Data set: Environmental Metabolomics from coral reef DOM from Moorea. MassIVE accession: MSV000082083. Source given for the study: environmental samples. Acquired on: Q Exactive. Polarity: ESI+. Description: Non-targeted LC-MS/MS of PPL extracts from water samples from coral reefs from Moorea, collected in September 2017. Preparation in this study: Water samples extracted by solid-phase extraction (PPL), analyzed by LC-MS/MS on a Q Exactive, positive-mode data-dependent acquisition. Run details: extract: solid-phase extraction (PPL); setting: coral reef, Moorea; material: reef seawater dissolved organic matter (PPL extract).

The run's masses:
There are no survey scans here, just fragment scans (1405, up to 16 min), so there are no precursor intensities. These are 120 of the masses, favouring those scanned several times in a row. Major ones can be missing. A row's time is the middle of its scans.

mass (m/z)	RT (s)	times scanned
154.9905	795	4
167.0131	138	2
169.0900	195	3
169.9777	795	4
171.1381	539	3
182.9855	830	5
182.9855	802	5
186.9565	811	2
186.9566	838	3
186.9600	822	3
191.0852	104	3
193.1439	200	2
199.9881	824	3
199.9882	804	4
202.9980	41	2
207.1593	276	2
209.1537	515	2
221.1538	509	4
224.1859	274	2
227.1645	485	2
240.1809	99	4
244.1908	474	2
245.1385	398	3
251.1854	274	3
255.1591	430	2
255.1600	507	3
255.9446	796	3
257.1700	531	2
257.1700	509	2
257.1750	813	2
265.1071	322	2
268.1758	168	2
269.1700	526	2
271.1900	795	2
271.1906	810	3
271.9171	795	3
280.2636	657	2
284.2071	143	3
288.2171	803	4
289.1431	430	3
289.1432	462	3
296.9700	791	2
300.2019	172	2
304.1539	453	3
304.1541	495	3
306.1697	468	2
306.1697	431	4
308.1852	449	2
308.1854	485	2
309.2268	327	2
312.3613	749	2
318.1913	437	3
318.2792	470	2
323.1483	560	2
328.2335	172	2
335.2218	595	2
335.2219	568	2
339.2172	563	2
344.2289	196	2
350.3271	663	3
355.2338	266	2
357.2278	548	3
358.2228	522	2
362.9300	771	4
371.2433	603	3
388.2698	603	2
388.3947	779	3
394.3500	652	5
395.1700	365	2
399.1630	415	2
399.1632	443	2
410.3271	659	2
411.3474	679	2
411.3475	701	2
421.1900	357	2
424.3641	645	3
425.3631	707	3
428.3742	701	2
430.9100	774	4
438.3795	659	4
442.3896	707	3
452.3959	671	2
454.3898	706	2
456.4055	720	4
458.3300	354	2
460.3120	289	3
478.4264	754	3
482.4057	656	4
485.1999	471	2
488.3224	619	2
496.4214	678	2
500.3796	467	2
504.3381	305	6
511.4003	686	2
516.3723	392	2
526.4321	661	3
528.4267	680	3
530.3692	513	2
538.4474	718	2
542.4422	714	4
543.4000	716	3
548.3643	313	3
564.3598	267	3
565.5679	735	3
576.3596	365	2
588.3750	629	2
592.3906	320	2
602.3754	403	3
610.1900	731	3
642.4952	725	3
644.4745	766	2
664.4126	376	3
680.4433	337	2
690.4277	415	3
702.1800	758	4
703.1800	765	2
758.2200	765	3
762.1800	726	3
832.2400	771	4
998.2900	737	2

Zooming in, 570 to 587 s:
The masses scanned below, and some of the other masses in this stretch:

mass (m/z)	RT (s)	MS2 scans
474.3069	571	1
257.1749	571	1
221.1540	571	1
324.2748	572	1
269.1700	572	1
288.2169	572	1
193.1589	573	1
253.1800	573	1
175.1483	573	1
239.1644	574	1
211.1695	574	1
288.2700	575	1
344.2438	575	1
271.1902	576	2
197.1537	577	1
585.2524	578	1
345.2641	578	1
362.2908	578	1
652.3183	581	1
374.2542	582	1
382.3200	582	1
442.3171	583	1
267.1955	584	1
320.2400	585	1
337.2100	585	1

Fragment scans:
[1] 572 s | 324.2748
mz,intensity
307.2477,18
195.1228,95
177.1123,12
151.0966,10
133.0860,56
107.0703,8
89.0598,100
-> Neutral losses: NH3 to 307.2477. Low-mass fragments fit 107.0703 C4H11O3+, 89.0598 C4H9O2+. Commonly read as 89.0598 (polyethylene glycol unit), though other structures fit.

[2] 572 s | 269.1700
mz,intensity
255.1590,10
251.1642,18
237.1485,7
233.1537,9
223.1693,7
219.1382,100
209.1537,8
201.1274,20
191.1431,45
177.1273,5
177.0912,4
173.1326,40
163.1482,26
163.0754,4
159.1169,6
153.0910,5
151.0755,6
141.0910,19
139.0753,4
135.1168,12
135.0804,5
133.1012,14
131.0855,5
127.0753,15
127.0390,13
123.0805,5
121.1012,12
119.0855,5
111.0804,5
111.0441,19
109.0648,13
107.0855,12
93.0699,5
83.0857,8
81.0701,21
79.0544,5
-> Low-mass fragments fit 163.1482 C12H19+, 135.1168 C10H15+, 133.1012 C10H13+, 121.1012 C9H13+, 109.0648 C7H9O+, 107.0855 C8H11+, 93.0699 C7H9+, 83.0857 C6H11+, 81.0701 C6H9+.

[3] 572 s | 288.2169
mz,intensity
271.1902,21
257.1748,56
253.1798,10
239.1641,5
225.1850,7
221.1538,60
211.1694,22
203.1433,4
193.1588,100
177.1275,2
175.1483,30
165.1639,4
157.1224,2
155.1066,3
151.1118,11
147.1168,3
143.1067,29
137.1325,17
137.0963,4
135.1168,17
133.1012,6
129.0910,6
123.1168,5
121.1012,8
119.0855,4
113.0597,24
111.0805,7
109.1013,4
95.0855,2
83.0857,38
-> The ion is C15H30NO4+.
Fragment ions:
- 271.1902: C15H27O4+ (loss of NH3)
- 257.1748: C14H25O4+ (loss of CH5N)
- 253.1798: C15H25O3+ (loss of H2O + NH3)
- 239.1641: C14H23O3+
- 225.1850: C14H25O2+ (loss of CH5NO2)
- 221.1538: C14H21O2+
- 211.1694: C13H23O2+ (loss of C2H7NO2)
- 203.1433: C14H19O+
- 193.1588: C13H21O+
- 175.1483: C13H19+
- 165.1639: C12H21+
- 151.1118: C10H15O+
- 143.1067: C8H15O2+
- 137.1325: C10H17+
- 137.0963: C9H13O+
- 135.1168: C10H15+
- 133.1012: C10H13+
- 129.0910: C7H13O2+
- 123.1168: C9H15+
- 121.1012: C9H13+
- 113.0597: C6H9O2+
- 111.0805: C7H11O+
- 109.1013: C8H13+
- 83.0857: C6H11+

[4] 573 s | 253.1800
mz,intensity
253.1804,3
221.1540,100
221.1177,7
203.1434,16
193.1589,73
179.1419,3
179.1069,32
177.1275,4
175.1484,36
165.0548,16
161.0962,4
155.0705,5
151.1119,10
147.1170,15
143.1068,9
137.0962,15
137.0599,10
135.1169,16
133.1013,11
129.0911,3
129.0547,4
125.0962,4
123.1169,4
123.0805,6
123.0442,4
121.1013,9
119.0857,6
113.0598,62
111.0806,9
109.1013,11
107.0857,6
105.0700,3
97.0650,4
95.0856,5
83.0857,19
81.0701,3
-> The ion is C15H25O3+.
Fragment ions:
- 253.1804: C15H25O3+ (precursor)
- 221.1540: C14H21O2+ (loss of CH4O)
- 203.1434: C14H19O+
- 193.1589: C13H21O+ (loss of C2H4O2)
- 179.1069: C11H15O2+ (loss of C4H10O)
- 177.1275: C12H17O+ (loss of C3H8O2)
- 175.1484: C13H19+ (loss of C2H6O3)
- 155.0705: C8H11O3+ (loss of C7H14)
- 151.1119: C10H15O+
- 147.1170: C11H15+
- 143.1068: C8H15O2+
- 137.0962: C9H13O+
- 137.0599: C8H9O2+
- 135.1169: C10H15+
- 133.1013: C10H13+
- 125.0962: C8H13O+
- 123.1169: C9H15+
- 123.0805: C8H11O+
- 121.1013: C9H13+
- 119.0857: C9H11+
- 113.0598: C6H9O2+
- 111.0806: C7H11O+
- 109.1013: C8H13+
- 107.0857: C8H11+
- 95.0856: C7H11+
- 83.0857: C6H11+

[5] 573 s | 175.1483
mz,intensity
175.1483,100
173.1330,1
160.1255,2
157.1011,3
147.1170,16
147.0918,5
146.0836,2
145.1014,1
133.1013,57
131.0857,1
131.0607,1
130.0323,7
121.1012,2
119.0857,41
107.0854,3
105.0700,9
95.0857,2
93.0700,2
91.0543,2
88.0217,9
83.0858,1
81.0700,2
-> The ion is C13H19+.
Structure candidates for C13H20O [M+H-H2O]+, most likely first:
- 2,5,5-trimethyl-1,3,6,7-tetrahydronaphthalen-2-ol, CC1(O)CC=C2C(=CCCC2(C)C)C1: 0.12
- CC1=CC2=CC(O)CC(C)(C)C2CC1 (in silico): 0.03
- other: 0.85
Fragment ions:
- 175.1483: C13H19+ (precursor)
- 147.1170: C11H15+ (loss of C2H4)
- 133.1013: C10H13+ (loss of C3H6)
- 119.0857: C9H11+ (loss of C4H8)
- 107.0854: C8H11+ (loss of C5H8)
- 105.0700: C8H9+ (loss of C5H10)
- 91.0543: C7H7+ (loss of C6H12)
- 81.0700: C6H9+ (loss of C7H10)

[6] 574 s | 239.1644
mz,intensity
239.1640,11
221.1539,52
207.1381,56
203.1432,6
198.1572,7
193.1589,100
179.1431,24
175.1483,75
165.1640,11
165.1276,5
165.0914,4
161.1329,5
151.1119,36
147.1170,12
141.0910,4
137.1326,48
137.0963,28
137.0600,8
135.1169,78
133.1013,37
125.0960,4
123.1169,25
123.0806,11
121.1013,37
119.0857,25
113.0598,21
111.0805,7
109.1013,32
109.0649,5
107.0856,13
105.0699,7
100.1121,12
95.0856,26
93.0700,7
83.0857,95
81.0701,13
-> Ion C14H23O3+, likely [M+H]+ of C14H22O3; structure open.
Fragment ions:
- 239.1640: C14H23O3+ (precursor)
- 221.1539: C14H21O2+ (loss of H2O)
- 207.1381: C13H19O2+ (loss of CH4O)
- 203.1432: C14H19O+ (loss of 2 H2O)
- 193.1589: C13H21O+ (loss of CH2O2)
- 179.1431: C12H19O+ (loss of C2H4O2)
- 175.1483: C13H19+ (loss of CH2O2 + H2O)
- 165.1640: C12H21+ (loss of C2H2O3)
- 165.1276: C11H17O+ (loss of C3H6O2)
- 161.1329: C12H17+ (loss of C2H6O3)
- 151.1119: C10H15O+ (loss of C4H8O2)
- 147.1170: C11H15+ (loss of C3H8O3)
- 141.0910: C8H13O2+ (loss of C6H10O)
- 137.1326: C10H17+
- 137.0963: C9H13O+
- 137.0600: C8H9O2+
- 135.1169: C10H15+
- 133.1013: C10H13+
- 123.1169: C9H15+
- 123.0806: C8H11O+
- 121.1013: C9H13+
- 119.0857: C9H11+
- 113.0598: C6H9O2+
- 111.0805: C7H11O+
- 109.1013: C8H13+
- 109.0649: C7H9O+
- 107.0856: C8H11+
- 105.0699: C8H9+
- 95.0856: C7H11+
- 93.0700: C7H9+
- 83.0857: C6H11+
- 81.0701: C6H9+

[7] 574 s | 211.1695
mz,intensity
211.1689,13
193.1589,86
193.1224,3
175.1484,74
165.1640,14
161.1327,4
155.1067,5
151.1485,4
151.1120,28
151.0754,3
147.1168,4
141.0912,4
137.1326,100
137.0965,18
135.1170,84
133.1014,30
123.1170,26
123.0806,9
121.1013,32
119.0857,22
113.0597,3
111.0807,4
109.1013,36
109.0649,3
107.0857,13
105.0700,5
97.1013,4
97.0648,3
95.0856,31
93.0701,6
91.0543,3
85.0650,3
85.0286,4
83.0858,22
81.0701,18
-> The ion is C13H23O2+.
Fragment ions:
- 211.1689: C13H23O2+ (precursor)
- 193.1589: C13H21O+ (loss of H2O)
- 175.1484: C13H19+ (loss of 2 H2O)
- 165.1640: C12H21+ (loss of CH2O2)
- 155.1067: C9H15O2+ (loss of C4H8)
- 151.1485: C11H19+ (loss of C2H4O2)
- 151.1120: C10H15O+ (loss of C3H8O)
- 137.1326: C10H17+ (loss of C3H6O2)
- 137.0965: C9H13O+ (loss of C4H10O)
- 135.1170: C10H15+ (loss of C3H8O2)
- 133.1014: C10H13+
- 123.1170: C9H15+ (loss of C4H8O2)
- 123.0806: C8H11O+ (loss of C5H12O)
- 121.1013: C9H13+ (loss of C4H10O2)
- 111.0807: C7H11O+
- 109.1013: C8H13+
- 107.0857: C8H11+
- 105.0700: C8H9+
- 95.0856: C7H11+
- 93.0701: C7H9+
- 83.0858: C6H11+
- 81.0701: C6H9+

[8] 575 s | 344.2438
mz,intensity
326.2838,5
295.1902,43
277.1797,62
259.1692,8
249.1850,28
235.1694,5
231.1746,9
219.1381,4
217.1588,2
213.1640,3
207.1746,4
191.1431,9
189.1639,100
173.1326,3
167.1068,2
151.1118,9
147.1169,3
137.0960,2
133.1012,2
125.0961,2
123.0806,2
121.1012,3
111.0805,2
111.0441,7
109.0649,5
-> Ion C18H34NO5+, likely [M+NH4]+ of C18H30O5; structure open.
Fragment ions:
- 295.1902: C17H27O4+
- 277.1797: C17H25O3+
- 259.1692: C17H23O2+
- 249.1850: C16H25O2+
- 235.1694: C15H23O2+
- 231.1746: C16H23O+
- 207.1746: C14H23O+
- 189.1639: C14H21+
- 151.1118: C10H15O+
- 111.0441: C6H7O2+
- 109.0649: C7H9O+

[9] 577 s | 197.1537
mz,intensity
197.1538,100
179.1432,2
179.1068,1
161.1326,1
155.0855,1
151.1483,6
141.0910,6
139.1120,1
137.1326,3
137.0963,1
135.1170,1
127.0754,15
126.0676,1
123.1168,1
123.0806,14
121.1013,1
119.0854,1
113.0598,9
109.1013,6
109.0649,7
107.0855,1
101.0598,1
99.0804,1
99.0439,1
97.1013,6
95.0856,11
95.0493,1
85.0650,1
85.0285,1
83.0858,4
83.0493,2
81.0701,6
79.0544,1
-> The ion is C12H21O2+.
Fragment ions:
- 197.1538: C12H21O2+ (precursor)
- 179.1432: C12H19O+ (loss of H2O)
- 161.1326: C12H17+ (loss of 2 H2O)
- 151.1483: C11H19+ (loss of CH2O2)
- 141.0910: C8H13O2+ (loss of C4H8)
- 139.1120: C9H15O+ (loss of C3H6O)
- 137.1326: C10H17+ (loss of C2H4O2)
- 137.0963: C9H13O+ (loss of C3H8O)
- 135.1170: C10H15+ (loss of C2H6O2)
- 127.0754: C7H11O2+ (loss of C5H10)
- 123.1168: C9H15+ (loss of C3H6O2)
- 123.0806: C8H11O+ (loss of C4H10O)
- 121.1013: C9H13+ (loss of C3H8O2)
- 113.0598: C6H9O2+ (loss of C6H12)
- 109.1013: C8H13+ (loss of C4H8O2)
- 109.0649: C7H9O+ (loss of C5H12O)
- 107.0855: C8H11+ (loss of C4H10O2)
- 101.0598: C5H9O2+ (loss of C7H12)
- 99.0804: C6H11O+ (loss of C6H10O)
- 99.0439: C5H7O2+ (loss of C7H14)
- 97.1013: C7H13+
- 95.0856: C7H11+
- 95.0493: C6H7O+
- 85.0650: C5H9O+
- 83.0858: C6H11+
- 83.0493: C5H7O+
- 81.0701: C6H9+
- 79.0544: C6H7+

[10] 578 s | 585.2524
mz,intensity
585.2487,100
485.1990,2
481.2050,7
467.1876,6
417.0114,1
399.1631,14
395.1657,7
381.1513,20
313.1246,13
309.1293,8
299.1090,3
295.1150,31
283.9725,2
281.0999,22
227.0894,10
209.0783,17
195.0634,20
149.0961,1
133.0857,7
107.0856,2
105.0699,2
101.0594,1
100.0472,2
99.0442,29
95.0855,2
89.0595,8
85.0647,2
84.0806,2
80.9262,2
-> Low-mass fragments fit 107.0856 C8H11+, 105.0699 C8H9+, 99.0442 C5H7O2+, 95.0855 C7H11+, 89.0595 C4H9O2+, 85.0647 C5H9O+, 84.0806 C5H10N+. Commonly read as 89.0595 (polyethylene glycol unit), though other structures fit.

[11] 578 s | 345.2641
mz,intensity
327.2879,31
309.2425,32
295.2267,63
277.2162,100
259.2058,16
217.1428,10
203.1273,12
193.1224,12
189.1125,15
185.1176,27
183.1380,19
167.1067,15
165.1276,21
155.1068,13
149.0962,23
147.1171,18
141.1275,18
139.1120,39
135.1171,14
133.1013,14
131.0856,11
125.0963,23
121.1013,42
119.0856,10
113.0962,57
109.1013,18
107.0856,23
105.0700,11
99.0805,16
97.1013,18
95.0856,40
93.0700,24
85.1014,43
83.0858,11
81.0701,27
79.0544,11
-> A weak lead: FA 18:1;O3 methyl ester, C19H36O5, [M+H]+.
Fragment ions:
- 309.2425: C19H33O3+ (loss of 2 H2O)
- 295.2267: C18H31O3+
- 277.2162: C18H29O2+
- 259.2058: C18H27O+
- 217.1428: C11H21O4+
- 203.1273: C10H19O4+
- 189.1125: C9H17O4+
- 185.1176: C10H17O3+
- 183.1380: C11H19O2+
- 167.1067: C10H15O2+
- 165.1276: C11H17O+
- 155.1068: C9H15O2+
- 149.0962: C10H13O+
- 147.1171: C11H15+
- 141.1275: C9H17O+
- 139.1120: C9H15O+
- 135.1171: C10H15+
- 133.1013: C10H13+
- 131.0856: C10H11+
- 125.0963: C8H13O+
- 121.1013: C9H13+
- 119.0856: C9H11+
- 113.0962: C7H13O+
- 109.1013: C8H13+
- 107.0856: C8H11+
- 105.0700: C8H9+
- 99.0805: C6H11O+
- 97.1013: C7H13+
- 95.0856: C7H11+
- 93.0700: C7H9+
- 85.1014: C6H13+
- 83.0858: C6H11+
- 81.0701: C6H9+
- 79.0544: C6H7+

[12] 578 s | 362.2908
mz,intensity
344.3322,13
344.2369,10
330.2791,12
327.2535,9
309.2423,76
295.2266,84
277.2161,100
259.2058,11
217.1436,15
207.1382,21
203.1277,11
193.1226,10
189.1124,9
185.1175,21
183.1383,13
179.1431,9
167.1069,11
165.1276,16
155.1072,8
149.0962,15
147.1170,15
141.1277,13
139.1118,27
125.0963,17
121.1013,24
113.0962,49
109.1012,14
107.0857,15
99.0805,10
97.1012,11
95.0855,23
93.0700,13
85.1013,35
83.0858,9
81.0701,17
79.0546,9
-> Appears at about the same time as scan 11, and the two masses fit one molecule, C19H36O5, as [M+H]+ there and [M+NH4]+ here. Going by this scan only: Candidate ion formulas, none certain: C19H40NO5+ 0.83. If C19H40NO5+: fragments: 327.2535 C19H35O4+, 309.2423 C19H33O3+, 295.2266 C18H31O3+, 277.2161 C18H29O2+, 259.2058 C18H27O+, 217.1436 C11H21O4+, 203.1277 C10H19O4+, 193.1226 C12H17O2+, 189.1124 C9H17O4+, 185.1175 C10H17O3+, 183.1383 C11H19O2+, 179.1431 C12H19O+, 167.1069 C10H15O2+, 165.1276 C11H17O+, 155.1072 C9H15O2+, 149.0962 C10H13O+, 147.1170 C11H15+, 141.1277 C9H17O+, 139.1118 C9H15O+, 125.0963 C8H13O+, 121.1013 C9H13+, 113.0962 C7H13O+, 109.1012 C8H13+, 107.0857 C8H11+, 99.0805 C6H11O+, 97.1012 C7H13+, 95.0855 C7H11+, 93.0700 C7H9+, 85.1013 C6H13+, 83.0858 C6H11+, 81.0701 C6H9+, 79.0546 C6H7+.

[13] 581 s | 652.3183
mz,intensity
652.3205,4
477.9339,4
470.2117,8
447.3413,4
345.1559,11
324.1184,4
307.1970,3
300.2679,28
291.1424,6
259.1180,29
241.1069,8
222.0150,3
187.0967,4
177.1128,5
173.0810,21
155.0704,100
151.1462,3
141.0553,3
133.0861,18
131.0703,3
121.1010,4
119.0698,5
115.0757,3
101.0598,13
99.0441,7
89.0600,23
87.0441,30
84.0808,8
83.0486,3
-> The ion is C29H50NO15+. Likely class: Carboxylic acids and derivatives.
Fragment ions:
- 652.3205: C29H50NO15+ (precursor)
- 345.1559: C16H25O8+
- 300.2679: C21H34N+
- 259.1180: C12H19O6+
- 241.1069: C12H17O5+
- 177.1128: C8H17O4+
- 173.0810: C8H13O4+
- 155.0704: C8H11O3+
- 133.0861: C6H13O3+
- 119.0698: C5H11O3+
- 101.0598: C5H9O2+
- 99.0441: C5H7O2+
- 89.0600: C4H9O2+
- 87.0441: C4H7O2+

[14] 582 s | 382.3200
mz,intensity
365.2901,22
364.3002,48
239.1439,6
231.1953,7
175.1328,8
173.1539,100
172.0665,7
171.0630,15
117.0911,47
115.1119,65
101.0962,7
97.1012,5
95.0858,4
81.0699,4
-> Low-mass fragments fit 173.1539 C10H21O2+, 117.0911 C6H13O2+, 115.1119 C7H15O+, 101.0962 C6H13O+, 97.1012 C7H13+.

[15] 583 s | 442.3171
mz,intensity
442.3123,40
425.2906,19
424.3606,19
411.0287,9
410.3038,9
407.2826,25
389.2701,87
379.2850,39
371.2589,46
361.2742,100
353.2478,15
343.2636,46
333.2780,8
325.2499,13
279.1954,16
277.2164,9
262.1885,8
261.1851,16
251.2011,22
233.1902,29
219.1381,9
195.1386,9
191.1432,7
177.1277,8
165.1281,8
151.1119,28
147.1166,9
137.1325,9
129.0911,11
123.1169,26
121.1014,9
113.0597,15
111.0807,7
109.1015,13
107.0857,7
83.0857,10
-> Tentative composition C24H44NO6+.
Fragment ions:
- 442.3123: C24H44NO6+ (precursor)
- 425.2906: C24H41O6+ (loss of NH3)
- 389.2701: C24H37O4+ (loss of 2 H2O + NH3)
- 379.2850: C23H39O4+ (loss of CH5NO2)
- 371.2589: C24H35O3+
- 361.2742: C23H37O3+
- 353.2478: C24H33O2+
- 343.2636: C23H35O2+
- 333.2780: C22H37O2+
- 279.1954: C17H27O3+
- 277.2164: C18H29O2+
- 251.2011: C16H27O2+
- 233.1902: C16H25O+
- 219.1381: C14H19O2+
- 195.1386: C12H19O2+
- 191.1432: C13H19O+
- 177.1277: C12H17O+
- 165.1281: C11H17O+
- 151.1119: C10H15O+
- 147.1166: C11H15+
- 137.1325: C10H17+
- 129.0911: C7H13O2+
- 123.1169: C9H15+
- 121.1014: C9H13+
- 113.0597: C6H9O2+
- 111.0807: C7H11O+
- 109.1015: C8H13+
- 107.0857: C8H11+
- 83.0857: C6H11+

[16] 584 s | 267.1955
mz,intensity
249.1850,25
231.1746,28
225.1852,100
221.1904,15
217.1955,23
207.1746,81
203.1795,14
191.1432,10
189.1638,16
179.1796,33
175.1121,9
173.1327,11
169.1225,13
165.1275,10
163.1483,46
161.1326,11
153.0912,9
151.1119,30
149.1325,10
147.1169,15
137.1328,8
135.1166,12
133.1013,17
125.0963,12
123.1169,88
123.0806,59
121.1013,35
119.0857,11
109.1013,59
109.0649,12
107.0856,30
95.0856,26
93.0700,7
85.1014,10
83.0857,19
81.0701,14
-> The ion is C16H27O3+.
Fragment ions:
- 249.1850: C16H25O2+ (loss of H2O)
- 231.1746: C16H23O+ (loss of 2 H2O)
- 225.1852: C14H25O2+ (loss of C2H2O)
- 221.1904: C15H25O+ (loss of CH2O2)
- 207.1746: C14H23O+ (loss of C2H4O2)
- 203.1795: C15H23+ (loss of CH2O2 + H2O)
- 191.1432: C13H19O+ (loss of C3H8O2)
- 189.1638: C14H21+ (loss of C2H6O3)
- 179.1796: C13H23+ (loss of C3H4O3)
- 173.1327: C13H17+
- 169.1225: C10H17O2+ (loss of C6H10O)
- 165.1275: C11H17O+
- 163.1483: C12H19+
- 161.1326: C12H17+
- 153.0912: C9H13O2+
- 151.1119: C10H15O+
- 149.1325: C11H17+
- 147.1169: C11H15+
- 137.1328: C10H17+
- 135.1166: C10H15+
- 133.1013: C10H13+
- 125.0963: C8H13O+
- 123.1169: C9H15+
- 123.0806: C8H11O+
- 121.1013: C9H13+
- 119.0857: C9H11+
- 109.1013: C8H13+
- 109.0649: C7H9O+
- 107.0856: C8H11+
- 95.0856: C7H11+
- 93.0700: C7H9+
- 85.1014: C6H13+
- 83.0857: C6H11+
- 81.0701: C6H9+

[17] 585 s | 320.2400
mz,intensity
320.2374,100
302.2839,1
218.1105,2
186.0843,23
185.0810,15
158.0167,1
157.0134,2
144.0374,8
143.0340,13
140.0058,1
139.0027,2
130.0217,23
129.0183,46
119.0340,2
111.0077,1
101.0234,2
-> Low-mass fragments fit 101.0234 C4H5O3+.

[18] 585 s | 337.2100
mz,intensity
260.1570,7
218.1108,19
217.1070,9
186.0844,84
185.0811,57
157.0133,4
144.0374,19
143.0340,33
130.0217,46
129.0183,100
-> Low-mass fragments fit 143.0340 C6H7O4+, 129.0183 C5H5O4+.

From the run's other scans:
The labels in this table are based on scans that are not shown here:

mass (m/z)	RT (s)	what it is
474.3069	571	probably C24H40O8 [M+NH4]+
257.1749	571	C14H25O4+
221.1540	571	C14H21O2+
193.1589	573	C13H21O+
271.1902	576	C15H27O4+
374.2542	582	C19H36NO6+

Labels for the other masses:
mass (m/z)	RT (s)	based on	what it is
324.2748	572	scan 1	unassigned
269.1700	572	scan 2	unassigned
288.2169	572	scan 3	C15H30NO4+
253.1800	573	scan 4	C15H25O3+
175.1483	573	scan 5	C13H19+
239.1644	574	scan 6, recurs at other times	probably C14H22O3 [M+H]+ (perhaps background, or a peak's tail)
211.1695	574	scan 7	C13H23O2+
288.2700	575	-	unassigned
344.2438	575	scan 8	probably C18H30O5 [M+NH4]+
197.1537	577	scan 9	C12H21O2+
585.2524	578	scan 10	unassigned
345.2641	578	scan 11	tentatively FA 18:1;O3 methyl ester, C19H36O5 [M+H]+
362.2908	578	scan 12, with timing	probably [M+NH4]+ of the molecule that gives 345.2641 (tentatively FA 18:1;O3 methyl ester)
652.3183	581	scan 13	C29H50NO15+
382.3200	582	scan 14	unassigned
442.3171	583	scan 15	tentatively C24H44NO6+
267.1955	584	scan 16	C16H27O3+
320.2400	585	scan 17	unassigned
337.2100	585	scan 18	unassigned

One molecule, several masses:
- At 578 s, 2 masses probably come from one molecule, tentatively FA 18:1;O3 methyl ester (C19H36O5): 345.2641 [M+H]+ and 362.2908 [M+NH4]+.